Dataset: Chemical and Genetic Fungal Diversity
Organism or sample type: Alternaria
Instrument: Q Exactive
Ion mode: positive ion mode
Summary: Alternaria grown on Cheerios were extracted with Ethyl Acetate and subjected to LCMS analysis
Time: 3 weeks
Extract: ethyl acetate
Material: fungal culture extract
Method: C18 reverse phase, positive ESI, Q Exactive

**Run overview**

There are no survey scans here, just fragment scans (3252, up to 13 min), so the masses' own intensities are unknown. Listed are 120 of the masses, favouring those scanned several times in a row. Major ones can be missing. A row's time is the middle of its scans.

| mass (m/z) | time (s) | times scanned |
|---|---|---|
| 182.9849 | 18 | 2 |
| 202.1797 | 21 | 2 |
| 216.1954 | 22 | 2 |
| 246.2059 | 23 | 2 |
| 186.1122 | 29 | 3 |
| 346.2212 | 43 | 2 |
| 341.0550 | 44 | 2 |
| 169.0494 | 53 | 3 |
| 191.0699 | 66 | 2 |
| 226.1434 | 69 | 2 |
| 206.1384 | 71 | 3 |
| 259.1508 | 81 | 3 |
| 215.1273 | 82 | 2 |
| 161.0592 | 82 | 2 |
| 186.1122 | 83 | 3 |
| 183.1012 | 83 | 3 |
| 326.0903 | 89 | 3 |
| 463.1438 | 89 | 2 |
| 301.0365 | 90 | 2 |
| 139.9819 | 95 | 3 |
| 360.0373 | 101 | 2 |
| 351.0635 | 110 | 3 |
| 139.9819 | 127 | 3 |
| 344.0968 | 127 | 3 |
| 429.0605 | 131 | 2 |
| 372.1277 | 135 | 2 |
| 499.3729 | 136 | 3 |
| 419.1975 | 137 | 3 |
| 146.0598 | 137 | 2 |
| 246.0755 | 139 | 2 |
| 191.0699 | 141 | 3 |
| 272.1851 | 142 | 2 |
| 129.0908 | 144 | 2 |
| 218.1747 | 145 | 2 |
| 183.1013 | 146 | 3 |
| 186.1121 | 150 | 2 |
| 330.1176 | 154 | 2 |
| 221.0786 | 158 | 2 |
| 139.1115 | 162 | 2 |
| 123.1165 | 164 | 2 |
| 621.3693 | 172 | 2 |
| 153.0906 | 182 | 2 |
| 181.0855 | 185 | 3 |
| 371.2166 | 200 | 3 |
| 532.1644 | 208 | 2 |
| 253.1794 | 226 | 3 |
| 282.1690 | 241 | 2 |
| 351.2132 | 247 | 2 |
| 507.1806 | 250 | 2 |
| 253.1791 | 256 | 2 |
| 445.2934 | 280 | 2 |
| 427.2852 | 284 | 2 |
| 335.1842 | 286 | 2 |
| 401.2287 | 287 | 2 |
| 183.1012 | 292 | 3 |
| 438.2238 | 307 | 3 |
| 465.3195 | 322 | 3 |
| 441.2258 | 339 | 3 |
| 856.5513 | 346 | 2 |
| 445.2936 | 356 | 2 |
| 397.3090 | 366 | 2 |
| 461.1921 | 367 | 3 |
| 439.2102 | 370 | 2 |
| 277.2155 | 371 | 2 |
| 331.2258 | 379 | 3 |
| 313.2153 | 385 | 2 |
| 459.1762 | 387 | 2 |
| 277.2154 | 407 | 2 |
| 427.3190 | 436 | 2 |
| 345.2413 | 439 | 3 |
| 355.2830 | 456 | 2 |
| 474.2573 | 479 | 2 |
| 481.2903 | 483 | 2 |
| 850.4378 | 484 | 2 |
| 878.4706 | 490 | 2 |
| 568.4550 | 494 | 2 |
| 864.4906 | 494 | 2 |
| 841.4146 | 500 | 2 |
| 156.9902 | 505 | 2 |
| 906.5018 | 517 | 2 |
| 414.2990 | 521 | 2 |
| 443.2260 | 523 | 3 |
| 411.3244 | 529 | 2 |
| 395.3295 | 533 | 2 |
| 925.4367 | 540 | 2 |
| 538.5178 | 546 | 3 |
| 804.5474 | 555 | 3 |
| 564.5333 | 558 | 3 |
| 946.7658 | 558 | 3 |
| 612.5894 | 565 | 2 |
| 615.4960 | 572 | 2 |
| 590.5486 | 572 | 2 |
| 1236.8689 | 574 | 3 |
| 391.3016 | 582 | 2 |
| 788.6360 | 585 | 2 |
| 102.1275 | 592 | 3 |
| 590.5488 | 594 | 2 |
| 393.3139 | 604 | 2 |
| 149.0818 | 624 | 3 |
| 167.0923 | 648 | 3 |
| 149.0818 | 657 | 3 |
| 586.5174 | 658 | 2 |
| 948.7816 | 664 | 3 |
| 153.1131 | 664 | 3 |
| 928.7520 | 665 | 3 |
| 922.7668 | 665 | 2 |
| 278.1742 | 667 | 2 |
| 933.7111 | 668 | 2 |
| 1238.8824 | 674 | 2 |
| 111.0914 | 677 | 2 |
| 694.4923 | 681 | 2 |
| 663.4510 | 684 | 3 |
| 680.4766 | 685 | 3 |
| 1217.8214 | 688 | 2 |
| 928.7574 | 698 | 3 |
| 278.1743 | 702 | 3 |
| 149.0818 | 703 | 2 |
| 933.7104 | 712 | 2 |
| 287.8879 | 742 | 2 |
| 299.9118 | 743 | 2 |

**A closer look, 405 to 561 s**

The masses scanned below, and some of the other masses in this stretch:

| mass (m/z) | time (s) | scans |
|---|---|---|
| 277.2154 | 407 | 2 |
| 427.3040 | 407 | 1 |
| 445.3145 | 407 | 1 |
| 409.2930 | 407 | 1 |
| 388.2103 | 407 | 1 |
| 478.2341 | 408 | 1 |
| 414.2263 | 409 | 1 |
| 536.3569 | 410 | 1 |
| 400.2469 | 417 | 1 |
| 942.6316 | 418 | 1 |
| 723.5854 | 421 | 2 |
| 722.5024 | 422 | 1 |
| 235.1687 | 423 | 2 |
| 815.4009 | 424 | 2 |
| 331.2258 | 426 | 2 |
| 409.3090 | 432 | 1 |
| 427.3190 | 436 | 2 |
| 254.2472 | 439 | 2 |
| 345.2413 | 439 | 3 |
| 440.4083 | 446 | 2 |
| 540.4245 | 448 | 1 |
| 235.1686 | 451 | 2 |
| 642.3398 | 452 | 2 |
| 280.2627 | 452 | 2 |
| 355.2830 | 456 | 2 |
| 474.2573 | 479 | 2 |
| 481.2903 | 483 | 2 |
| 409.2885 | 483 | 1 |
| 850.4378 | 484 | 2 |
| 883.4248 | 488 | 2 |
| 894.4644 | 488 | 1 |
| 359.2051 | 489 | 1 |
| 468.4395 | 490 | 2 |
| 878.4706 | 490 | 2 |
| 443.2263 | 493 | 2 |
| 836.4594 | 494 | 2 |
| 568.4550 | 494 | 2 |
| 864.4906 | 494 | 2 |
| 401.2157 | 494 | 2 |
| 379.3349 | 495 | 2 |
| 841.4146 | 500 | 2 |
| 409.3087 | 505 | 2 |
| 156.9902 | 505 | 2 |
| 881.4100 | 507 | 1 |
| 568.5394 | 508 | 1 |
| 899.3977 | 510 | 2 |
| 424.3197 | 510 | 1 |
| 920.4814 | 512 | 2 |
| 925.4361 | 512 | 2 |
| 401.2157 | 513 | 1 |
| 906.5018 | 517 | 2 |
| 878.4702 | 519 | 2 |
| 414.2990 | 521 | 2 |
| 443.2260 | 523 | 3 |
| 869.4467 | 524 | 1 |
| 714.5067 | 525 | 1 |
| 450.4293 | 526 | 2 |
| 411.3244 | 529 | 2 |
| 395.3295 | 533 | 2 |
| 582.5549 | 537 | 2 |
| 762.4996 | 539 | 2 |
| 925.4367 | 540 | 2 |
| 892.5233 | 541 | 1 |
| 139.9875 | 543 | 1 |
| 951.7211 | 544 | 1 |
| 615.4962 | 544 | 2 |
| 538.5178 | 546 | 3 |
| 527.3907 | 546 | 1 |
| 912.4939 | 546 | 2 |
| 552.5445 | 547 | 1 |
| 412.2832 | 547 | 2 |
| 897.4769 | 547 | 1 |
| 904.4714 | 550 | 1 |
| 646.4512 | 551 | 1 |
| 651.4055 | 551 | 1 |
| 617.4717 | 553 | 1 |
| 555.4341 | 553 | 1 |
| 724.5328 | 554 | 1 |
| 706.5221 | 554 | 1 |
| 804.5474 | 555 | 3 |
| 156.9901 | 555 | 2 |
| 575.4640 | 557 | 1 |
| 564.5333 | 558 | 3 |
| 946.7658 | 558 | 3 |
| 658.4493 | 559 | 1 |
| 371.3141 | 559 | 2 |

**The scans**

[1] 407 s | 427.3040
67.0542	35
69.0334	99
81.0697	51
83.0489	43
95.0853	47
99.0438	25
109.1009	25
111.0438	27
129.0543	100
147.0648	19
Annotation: Ion formula C24H43O6+; adduct and structure open. Class: Fatty Acyls.
Structure candidates, most likely first:
- CCCCCC=CCC=CCCCCCCCC(=O)OC(CO)C1OCC(O)C1O as [M+H]+ (0.09)
- CCCCCCC(O)CC=CCCCCCCCC(=O)OC(CO)C1OCC(O)C1O as [M+H-H2O]+ (0.04)
- something else (0.87)
Annotated peaks:
- 147.0648 = C6H11O4+
- 129.0543 = C6H9O3+
- 111.0438 = C6H7O2+
- 109.1009 = C8H13+
- 99.0438 = C5H7O2+
- 95.0853 = C7H11+
- 83.0489 = C5H7O+
- 81.0697 = C6H9+
- 69.0334 = C4H5O+
- 67.0542 = C5H7+

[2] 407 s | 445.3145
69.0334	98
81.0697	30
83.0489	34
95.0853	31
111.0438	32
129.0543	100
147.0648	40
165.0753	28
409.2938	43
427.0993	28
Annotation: Tentatively the lipid FA 18:2 ester of mannitol (C24H44O7, [M+H]+).
Annotated peaks:
- 409.2938 = C24H41O5+ (loss of 2 H2O)
- 165.0753 = C6H13O5+
- 147.0648 = C6H11O4+
- 129.0543 = C6H9O3+
- 111.0438 = C6H7O2+
- 95.0853 = C7H11+
- 83.0489 = C5H7O+
- 81.0697 = C6H9+
- 69.0334 = C4H5O+

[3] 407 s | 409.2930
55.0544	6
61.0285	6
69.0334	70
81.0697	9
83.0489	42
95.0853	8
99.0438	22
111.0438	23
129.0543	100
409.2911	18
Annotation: Comes out with scan 2, and the two masses fit one molecule, C24H44O7, as [M+H]+ there and [M+H-2H2O]+ here. That would make the ion C24H41O5+.
Annotated peaks:
- 409.2911 = C24H41O5+ precursor
- 129.0543 = C6H9O3+
- 111.0438 = C6H7O2+
- 99.0438 = C5H7O2+
- 95.0853 = C7H11+
- 83.0489 = C5H7O+
- 81.0697 = C6H9+
- 69.0334 = C4H5O+
- 61.0285 = C2H5O2+
- 55.0544 = C4H7+

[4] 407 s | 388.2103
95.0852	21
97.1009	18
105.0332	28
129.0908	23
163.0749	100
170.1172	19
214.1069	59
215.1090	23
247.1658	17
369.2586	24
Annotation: Ion formula C22H30NO5+; adduct and structure open.
Annotated peaks:
- 214.1069 = C10H16NO4+ (loss of C12H14O)
- 170.1172 = C9H16NO2+
- 163.0749 = C10H11O2+
- 129.0908 = C7H13O2+
- 105.0332 = C7H5O+
- 97.1009 = C7H13+
- 95.0852 = C7H11+

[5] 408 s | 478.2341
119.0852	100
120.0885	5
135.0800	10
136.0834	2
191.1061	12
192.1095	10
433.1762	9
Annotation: Ion formula probably C27H37KNO4+. This ion alone may not settle the call.
Annotated peaks:
- 433.1762 = C25H30KO4+ (loss of C2H7N)
- 191.1061 = C12H15O2+
- 135.0800 = C9H11O+
- 119.0852 = C9H11+

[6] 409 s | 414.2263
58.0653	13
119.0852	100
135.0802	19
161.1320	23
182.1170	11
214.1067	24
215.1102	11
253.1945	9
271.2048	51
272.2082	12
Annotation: Ion formula C24H32NO5+; adduct and structure open.
Annotated peaks:
- 271.2048 = C19H27O+ (loss of C5H5NO4)
- 253.1945 = C19H25+ (loss of C5H7NO5)
- 214.1067 = C10H16NO4+
- 182.1170 = C10H16NO2+
- 161.1320 = C12H17+
- 135.0802 = C9H11O+
- 119.0852 = C9H11+
- 58.0653 = C3H8N+

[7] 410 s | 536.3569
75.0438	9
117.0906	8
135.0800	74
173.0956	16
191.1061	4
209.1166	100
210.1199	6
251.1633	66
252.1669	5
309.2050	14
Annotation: Likely formula C30H46O7 ([M+NH4]+, ion C30H50NO7+). Class: Benzene and substituted derivatives.
Annotated peaks:
- 309.2050 = C18H29O4+
- 251.1633 = C15H23O3+
- 209.1166 = C12H17O3+
- 191.1061 = C12H15O2+
- 173.0956 = C12H13O+
- 135.0800 = C9H11O+
- 117.0906 = C6H13O2+
- 75.0438 = C3H7O2+

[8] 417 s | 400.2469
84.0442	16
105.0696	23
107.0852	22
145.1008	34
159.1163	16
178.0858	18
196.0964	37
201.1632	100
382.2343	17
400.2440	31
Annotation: Tentative: Altersetin (C24H33NO4, [M+H]+), CC=CC=CC1C=CC2CC(C)CCC2C1(C)C(O)=C1C(=O)C(C(C)O)N=C1O, or a close isomer. The isomer CC=CC=CC1C=CC2CC(C)CCC2C1(C)C(=O)c1c(O)[nH]c(C(C)O)c1O fits about as well. (Organoheterocyclic compounds > Pyrrolines).
Annotated peaks:
- 400.2440 = C24H34NO4+ precursor
- 201.1632 = C15H21+ (loss of C9H13NO4)
- 196.0964 = C10H14NO3+
- 178.0858 = C10H12NO2+
- 159.1163 = C12H15+
- 145.1008 = C11H13+
- 107.0852 = C8H11+
- 105.0696 = C8H9+
- 84.0442 = C4H6NO+

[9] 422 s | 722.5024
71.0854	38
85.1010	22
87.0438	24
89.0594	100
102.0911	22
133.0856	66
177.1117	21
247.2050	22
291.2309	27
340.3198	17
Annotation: Ion formula C37H72NO12+; adduct and structure open. Class: Phenol ethers.
Annotated peaks:
- 340.3198 = C21H42NO2+
- 291.2309 = C19H31O2+
- 247.2050 = C17H27O+
- 177.1117 = C8H17O4+
- 133.0856 = C6H13O3+
- 89.0594 = C4H9O2+
- 87.0438 = C4H7O2+
- 85.1010 = C6H13+
- 71.0854 = C5H11+

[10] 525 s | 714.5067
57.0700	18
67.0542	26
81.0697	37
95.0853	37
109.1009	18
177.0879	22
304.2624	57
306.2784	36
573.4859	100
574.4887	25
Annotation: Level 3: PE 34:3 | C39H72NO8P | [M+H]+.
Annotated peaks:
- 573.4859 = C37H65O4+ (loss of C2H8NO4P)
- 306.2784 = C20H36NO+
- 304.2624 = C20H34NO+
- 109.1009 = C8H13+
- 95.0853 = C7H11+
- 81.0697 = C6H9+
- 67.0542 = C5H7+
- 57.0700 = C4H9+

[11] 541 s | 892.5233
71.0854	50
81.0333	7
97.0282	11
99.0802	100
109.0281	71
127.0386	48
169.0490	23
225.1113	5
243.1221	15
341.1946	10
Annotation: Ion formula probably C44H78NO17+.
Annotated peaks:
- 341.1946 = C18H29O6+
- 243.1221 = C12H19O5+
- 225.1113 = C12H17O4+
- 169.0490 = C8H9O4+
- 127.0386 = C6H7O3+
- 109.0281 = C6H5O2+
- 99.0802 = C6H11O+
- 97.0282 = C5H5O2+
- 81.0333 = C5H5O+
- 71.0854 = C5H11+

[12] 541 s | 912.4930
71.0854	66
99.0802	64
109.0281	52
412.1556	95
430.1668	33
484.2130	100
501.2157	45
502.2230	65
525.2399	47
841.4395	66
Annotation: Low-mass fragments fit 109.0281 C6H5O2+, 99.0802 C6H11O+, 71.0854 C5H11+. No formula scored well. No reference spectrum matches.

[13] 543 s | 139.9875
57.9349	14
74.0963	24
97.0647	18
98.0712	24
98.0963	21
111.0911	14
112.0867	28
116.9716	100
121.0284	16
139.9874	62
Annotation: Likely inorganic or metal-containing ion. This scan alone may not settle the call.

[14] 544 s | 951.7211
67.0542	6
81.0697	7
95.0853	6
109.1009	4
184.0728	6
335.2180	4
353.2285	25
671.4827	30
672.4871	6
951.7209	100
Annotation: Ion formula probably C57H100NaO9+.
Annotated peaks:
- 951.7209 = C57H100NaO9+ precursor
- 671.4827 = C39H68NaO7+
- 353.2285 = C18H34NaO5+
- 335.2180 = C18H32NaO4+
- 109.1009 = C8H13+
- 95.0853 = C7H11+
- 81.0697 = C6H9+
- 67.0542 = C5H7+

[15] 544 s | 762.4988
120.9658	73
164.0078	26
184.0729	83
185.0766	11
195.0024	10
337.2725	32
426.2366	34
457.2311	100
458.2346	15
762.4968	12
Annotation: Ion formula probably C41H74NNaO8P+.
Annotated peaks:
- 762.4968 = C41H74NNaO8P+ precursor
- 457.2311 = C21H39NaO7P+
- 426.2366 = C20H38NNaO5P+
- 337.2725 = C21H37O3+
- 195.0024 = C3H9NaO6P+
- 164.0078 = C2H8NNaO4P+

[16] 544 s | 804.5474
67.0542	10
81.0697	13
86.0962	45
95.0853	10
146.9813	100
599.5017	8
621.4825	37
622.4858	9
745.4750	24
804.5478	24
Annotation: Tentatively the lipid PC 36:4 (C44H80NO8P, [M+Na]+).
Annotated peaks:
- 804.5478 = C44H80NNaO8P+ precursor
- 745.4750 = C41H71NaO8P+ (loss of C3H9N)
- 146.9813 = C2H5NaO4P+
- 95.0853 = C7H11+
- 86.0962 = C5H12N+
- 81.0697 = C6H9+
- 67.0542 = C5H7+

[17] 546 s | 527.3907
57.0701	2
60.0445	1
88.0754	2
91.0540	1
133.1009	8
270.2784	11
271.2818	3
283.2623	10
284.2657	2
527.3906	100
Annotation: Likely formula C28H56O7 ([M+Na]+, ion C28H56NaO7+).
Structure candidates for C28H56O7 [M+Na]+, most likely first:
- CCCCCCCCCCCCCCCC(=O)OCCOCCOCCOCCOCCOCC (0.34)
- CCCCCCCCCCCCCCCCCC(=O)OCCOCCOCCOCCOCCO (0.22)
- something else (0.44)
Annotated peaks:
- 527.3906 = C28H56NaO7+ precursor
- 283.2623 = C18H35O2+
- 133.1009 = C10H13+
- 91.0540 = C7H7+
- 57.0701 = C4H9+

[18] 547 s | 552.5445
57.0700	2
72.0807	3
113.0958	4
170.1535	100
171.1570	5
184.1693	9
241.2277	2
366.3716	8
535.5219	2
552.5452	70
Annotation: Likely formula C34H69N3O2 ([M+H]+, ion C34H70N3O2+).
Structure candidates for C34H69N3O2 [M+H]+, most likely first:
- CCCCCCCCCCCCCCCCCCCC(=O)NCCCCNCCCNC(=O)CCCCCC (in silico) (0.12)
- something else (0.88)
Annotated peaks:
- 552.5452 = C34H70N3O2+ precursor
- 366.3716 = C24H48NO+ (loss of C10H22N2O)
- 184.1693 = C11H22NO+
- 170.1535 = C10H20NO+

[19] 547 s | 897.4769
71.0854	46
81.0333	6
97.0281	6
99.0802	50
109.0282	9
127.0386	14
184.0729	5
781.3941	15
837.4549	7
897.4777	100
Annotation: Likely formula C44H74O17 ([M+Na]+, ion C44H74NaO17+).
Annotated peaks:
- 897.4777 = C44H74NaO17+ precursor
- 781.3941 = C38H62NaO15+ (loss of C6H12O2)
- 127.0386 = C6H7O3+
- 109.0282 = C6H5O2+
- 99.0802 = C6H11O+
- 97.0281 = C5H5O2+
- 81.0333 = C5H5O+
- 71.0854 = C5H11+

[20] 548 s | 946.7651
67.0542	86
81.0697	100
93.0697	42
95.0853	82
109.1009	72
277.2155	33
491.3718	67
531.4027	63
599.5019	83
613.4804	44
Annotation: Ion formula probably C57H104NO9+.
Annotated peaks:
- 613.4804 = C39H65O5+
- 599.5019 = C39H67O4+
- 531.4027 = C33H55O5+
- 491.3718 = C30H51O5+
- 277.2155 = C18H29O2+
- 109.1009 = C8H13+
- 95.0853 = C7H11+
- 93.0697 = C7H9+
- 81.0697 = C6H9+
- 67.0542 = C5H7+

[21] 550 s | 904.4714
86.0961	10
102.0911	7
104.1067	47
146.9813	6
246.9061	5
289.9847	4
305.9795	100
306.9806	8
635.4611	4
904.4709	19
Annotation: Low-mass fragments fit 104.1067 C5H14NO+, 102.0911 C5H12NO+, 86.0961 C5H12N+. Possible markers: 104.1067 (choline). No formula scored well. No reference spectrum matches.

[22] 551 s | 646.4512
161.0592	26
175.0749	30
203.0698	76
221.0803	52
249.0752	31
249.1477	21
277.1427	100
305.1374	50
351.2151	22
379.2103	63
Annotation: Ion formula probably C34H64NO10+. This ion alone may not settle the call.
Annotated peaks:
- 351.2151 = C20H31O5+
- 305.1374 = C17H21O5+
- 277.1427 = C16H21O4+
- 249.1477 = C15H21O3+
- 249.0752 = C13H13O5+
- 221.0803 = C12H13O4+
- 203.0698 = C12H11O3+
- 175.0749 = C11H11O2+
- 161.0592 = C10H9O2+

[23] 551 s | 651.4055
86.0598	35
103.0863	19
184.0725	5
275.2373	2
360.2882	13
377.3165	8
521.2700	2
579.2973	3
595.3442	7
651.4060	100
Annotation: Ion formula probably C32H55N6O8+. This spectrum alone may not be enough to confirm it.
Annotated peaks:
- 651.4060 = C32H55N6O8+ precursor
- 595.3442 = C28H47N6O8+ (loss of C4H8)
- 521.2700 = C24H37N6O7+ (loss of C8H18O)
- 377.3165 = C23H41N2O2+
- 360.2882 = C23H38NO2+
- 275.2373 = C19H31O+
- 103.0863 = C4H11N2O+
- 86.0598 = C4H8NO+

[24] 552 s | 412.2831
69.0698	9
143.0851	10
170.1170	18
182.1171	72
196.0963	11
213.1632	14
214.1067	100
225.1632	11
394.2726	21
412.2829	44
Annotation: Ion formula C26H38NO3+; adduct and structure open. Class: Prenol lipids.
Annotated peaks:
- 412.2829 = C26H38NO3+ precursor
- 394.2726 = C26H36NO2+ (loss of H2O)
- 225.1632 = C17H21+ (loss of C9H17NO3)
- 213.1632 = C16H21+ (loss of C10H17NO3)
- 196.0963 = C10H14NO3+
- 182.1171 = C10H16NO2+
- 170.1170 = C9H16NO2+
- 143.0851 = C11H11+
- 69.0698 = C5H9+

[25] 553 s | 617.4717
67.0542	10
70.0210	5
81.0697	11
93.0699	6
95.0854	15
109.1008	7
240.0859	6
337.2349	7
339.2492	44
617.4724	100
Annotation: Ion formula probably C36H66NaO6+. This scan alone may not settle the call.
Annotated peaks:
- 617.4724 = C36H66NaO6+ precursor
- 339.2492 = C18H36NaO4+
- 337.2349 = C18H34NaO4+
- 109.1008 = C8H13+
- 95.0854 = C7H11+
- 93.0699 = C7H9+
- 81.0697 = C6H9+
- 67.0542 = C5H7+

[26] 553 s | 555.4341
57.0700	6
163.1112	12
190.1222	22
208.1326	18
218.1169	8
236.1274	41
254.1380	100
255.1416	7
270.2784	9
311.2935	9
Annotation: Ion formula probably C31H59N2O6+.
Annotated peaks:
- 311.2935 = C20H39O2+
- 270.2784 = C17H36NO+
- 254.1380 = C13H20NO4+
- 236.1274 = C13H18NO3+
- 218.1169 = C13H16NO2+
- 208.1326 = C12H18NO2+
- 190.1222 = C12H16NO+
- 163.1112 = C11H15O+
- 57.0700 = C4H9+

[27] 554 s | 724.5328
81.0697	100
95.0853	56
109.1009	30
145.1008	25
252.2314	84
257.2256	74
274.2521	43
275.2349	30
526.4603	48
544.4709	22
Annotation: Probably HexCer 35:4;O3, C41H73NO9, as [M+H]+.
Annotated peaks:
- 544.4709 = C35H62NO3+ (loss of C6H12O6)
- 526.4603 = C35H60NO2+ (loss of C6H14O7)
- 274.2521 = C19H32N+
- 257.2256 = C19H29+
- 252.2314 = C16H30NO+
- 145.1008 = C11H13+
- 109.1009 = C8H13+
- 95.0853 = C7H11+
- 81.0697 = C6H9+

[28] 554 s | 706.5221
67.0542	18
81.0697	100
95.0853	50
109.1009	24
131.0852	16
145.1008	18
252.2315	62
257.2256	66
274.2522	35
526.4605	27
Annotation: Appears at about the same time as scan 27, and the two masses fit one molecule, C41H73NO9, as [M+H]+ there and [M+H-H2O]+ here. From this scan alone: Ion formula probably C39H73NNaO8+. This scan alone may not settle the call.
Annotated peaks:
- 274.2522 = C19H32N+
- 257.2256 = C19H29+
- 252.2315 = C16H30NO+
- 145.1008 = C11H13+
- 131.0852 = C10H11+
- 109.1009 = C8H13+
- 95.0853 = C7H11+
- 81.0697 = C6H9+
- 67.0542 = C5H7+

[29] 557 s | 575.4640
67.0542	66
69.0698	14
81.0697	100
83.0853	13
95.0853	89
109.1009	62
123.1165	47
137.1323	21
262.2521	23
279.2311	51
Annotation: Ion formula probably C36H63O5+.
Annotated peaks:
- 279.2311 = C18H31O2+
- 137.1323 = C10H17+
- 123.1165 = C9H15+
- 109.1009 = C8H13+
- 95.0853 = C7H11+
- 83.0853 = C6H11+
- 81.0697 = C6H9+
- 69.0698 = C5H9+
- 67.0542 = C5H7+

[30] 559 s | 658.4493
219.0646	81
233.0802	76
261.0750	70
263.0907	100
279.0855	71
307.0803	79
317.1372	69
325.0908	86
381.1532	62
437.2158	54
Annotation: Ion formula probably C35H64NO10+.
Annotated peaks:
- 325.0908 = C15H17O8+
- 317.1372 = C18H21O5+
- 307.0803 = C15H15O7+
- 279.0855 = C14H15O6+
- 263.0907 = C14H15O5+
- 261.0750 = C14H13O5+
- 233.0802 = C13H13O4+
- 219.0646 = C12H11O4+

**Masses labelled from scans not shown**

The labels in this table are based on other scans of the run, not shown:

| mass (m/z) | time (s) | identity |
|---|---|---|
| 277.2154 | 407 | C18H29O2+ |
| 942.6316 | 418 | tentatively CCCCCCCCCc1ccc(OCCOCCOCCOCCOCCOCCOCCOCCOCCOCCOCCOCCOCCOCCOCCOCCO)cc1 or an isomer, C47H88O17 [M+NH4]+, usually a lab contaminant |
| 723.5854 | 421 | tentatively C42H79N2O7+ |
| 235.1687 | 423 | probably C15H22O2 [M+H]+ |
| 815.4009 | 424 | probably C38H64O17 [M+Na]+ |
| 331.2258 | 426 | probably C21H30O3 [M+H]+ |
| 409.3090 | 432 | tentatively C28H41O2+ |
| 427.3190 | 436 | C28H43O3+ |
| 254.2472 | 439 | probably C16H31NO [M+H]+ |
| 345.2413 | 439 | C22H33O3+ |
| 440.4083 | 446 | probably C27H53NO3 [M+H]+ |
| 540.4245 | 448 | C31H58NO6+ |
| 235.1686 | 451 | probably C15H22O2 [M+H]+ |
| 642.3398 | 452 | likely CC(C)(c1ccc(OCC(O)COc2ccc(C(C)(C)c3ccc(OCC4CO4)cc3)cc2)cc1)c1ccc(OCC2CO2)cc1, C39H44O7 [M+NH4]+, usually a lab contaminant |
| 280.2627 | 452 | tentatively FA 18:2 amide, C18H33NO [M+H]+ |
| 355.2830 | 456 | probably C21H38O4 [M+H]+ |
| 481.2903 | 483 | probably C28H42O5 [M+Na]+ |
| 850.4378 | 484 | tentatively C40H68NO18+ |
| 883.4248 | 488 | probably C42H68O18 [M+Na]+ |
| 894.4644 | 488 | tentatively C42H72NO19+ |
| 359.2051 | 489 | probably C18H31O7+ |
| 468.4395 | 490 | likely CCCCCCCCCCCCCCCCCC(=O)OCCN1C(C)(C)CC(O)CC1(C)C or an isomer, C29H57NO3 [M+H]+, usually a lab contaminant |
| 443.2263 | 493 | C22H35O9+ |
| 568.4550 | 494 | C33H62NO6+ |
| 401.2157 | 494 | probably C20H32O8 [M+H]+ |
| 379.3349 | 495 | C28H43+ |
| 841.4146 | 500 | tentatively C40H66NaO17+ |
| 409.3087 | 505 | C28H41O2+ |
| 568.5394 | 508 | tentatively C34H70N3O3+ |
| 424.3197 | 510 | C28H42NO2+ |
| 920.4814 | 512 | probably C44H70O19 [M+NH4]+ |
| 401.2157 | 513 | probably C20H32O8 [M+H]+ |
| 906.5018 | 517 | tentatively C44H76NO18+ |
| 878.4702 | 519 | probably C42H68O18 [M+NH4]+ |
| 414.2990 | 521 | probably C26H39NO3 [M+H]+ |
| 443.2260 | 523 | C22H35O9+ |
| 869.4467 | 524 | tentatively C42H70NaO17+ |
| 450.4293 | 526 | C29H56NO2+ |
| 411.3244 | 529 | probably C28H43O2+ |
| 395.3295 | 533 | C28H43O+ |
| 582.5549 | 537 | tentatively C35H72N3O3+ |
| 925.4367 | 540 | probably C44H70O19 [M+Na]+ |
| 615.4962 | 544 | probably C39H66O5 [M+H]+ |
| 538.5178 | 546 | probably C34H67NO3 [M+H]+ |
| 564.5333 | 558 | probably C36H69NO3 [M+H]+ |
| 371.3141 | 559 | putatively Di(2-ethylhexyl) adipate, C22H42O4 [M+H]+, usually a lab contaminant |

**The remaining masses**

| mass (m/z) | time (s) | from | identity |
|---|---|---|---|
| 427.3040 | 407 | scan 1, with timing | probably [M+H-H2O]+ of the molecule that gives 445.3145 (tentatively FA 18:2 ester of mannitol) |
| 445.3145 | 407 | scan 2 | tentatively FA 18:2 ester of mannitol, C24H44O7 [M+H]+ |
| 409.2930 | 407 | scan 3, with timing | probably [M+H-2H2O]+ of the molecule that gives 445.3145 (tentatively FA 18:2 ester of mannitol) |
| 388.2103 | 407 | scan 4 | C22H30NO5+ |
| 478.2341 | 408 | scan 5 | tentatively C27H37KNO4+ |
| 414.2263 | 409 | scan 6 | C24H32NO5+ |
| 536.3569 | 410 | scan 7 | probably C30H46O7 [M+NH4]+ |
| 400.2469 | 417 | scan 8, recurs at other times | tentatively Altersetin or an isomer, C24H33NO4 [M+H]+ (perhaps background, or a peak's tail) |
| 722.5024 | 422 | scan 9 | C37H72NO12+, in a PEG-type series, so probably a contaminant |
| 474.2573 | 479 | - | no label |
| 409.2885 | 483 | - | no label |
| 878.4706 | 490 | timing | probably [M+NH4]+ of the molecule that gives 883.4248 (C42H68O18) |
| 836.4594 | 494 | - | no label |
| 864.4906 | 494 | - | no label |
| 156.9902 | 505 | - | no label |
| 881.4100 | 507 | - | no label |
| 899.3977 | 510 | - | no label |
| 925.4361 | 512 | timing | probably [M+Na]+ of the molecule that gives 920.4814 (C44H70O19) |
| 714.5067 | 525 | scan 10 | PE 34:3, C39H72NO8P [M+H]+ |
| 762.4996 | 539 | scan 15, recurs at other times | tentatively C41H74NNaO8P+ (perhaps background, or a peak's tail) |
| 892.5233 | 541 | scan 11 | tentatively C44H78NO17+ |
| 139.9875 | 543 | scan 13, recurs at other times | probably an inorganic or metal-containing ion (perhaps background, or a peak's tail) |
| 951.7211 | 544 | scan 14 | tentatively C57H100NaO9+ |
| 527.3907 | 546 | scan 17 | probably C28H56O7 [M+Na]+ |
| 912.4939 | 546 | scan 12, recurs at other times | no label (perhaps background, or a peak's tail) |
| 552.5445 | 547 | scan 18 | probably C34H69N3O2 [M+H]+ |
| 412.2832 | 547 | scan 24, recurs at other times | C26H38NO3+ (perhaps background, or a peak's tail) |
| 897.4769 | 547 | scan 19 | probably C44H74O17 [M+Na]+ |
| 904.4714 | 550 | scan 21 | no label |
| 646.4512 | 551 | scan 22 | tentatively C34H64NO10+ |
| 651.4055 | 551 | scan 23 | tentatively C32H55N6O8+ |
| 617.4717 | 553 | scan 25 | tentatively C36H66NaO6+ |
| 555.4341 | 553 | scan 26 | tentatively C31H59N2O6+ |
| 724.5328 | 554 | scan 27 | likely HexCer 35:4;O3, C41H73NO9 [M+H]+ |
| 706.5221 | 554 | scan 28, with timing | tentatively C39H73NNaO8+, though it may just be [M+H-H2O]+ of the molecule that gives 724.5328 (likely HexCer 35:4;O3) |
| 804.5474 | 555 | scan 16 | tentatively PC 36:4, C44H80NO8P [M+Na]+ |
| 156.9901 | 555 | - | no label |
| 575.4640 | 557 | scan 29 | tentatively C36H63O5+ |
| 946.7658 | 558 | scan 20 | tentatively C57H104NO9+ |
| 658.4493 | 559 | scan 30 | tentatively C35H64NO10+ |

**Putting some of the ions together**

- At 407 s, 3 masses probably come from one molecule, tentatively FA 18:2 ester of mannitol (C24H44O7): 445.3145 [M+H]+, 427.3040 [M+H-H2O]+ and 409.2930 [M+H-2H2O]+.
- At 488 s, 2 masses probably come from one molecule, C42H68O18: 883.4248 [M+Na]+ and 878.4706 [M+NH4]+.
- At 512 s, 2 masses probably come from one molecule, C44H70O19: 920.4814 [M+NH4]+ and 925.4361 [M+Na]+.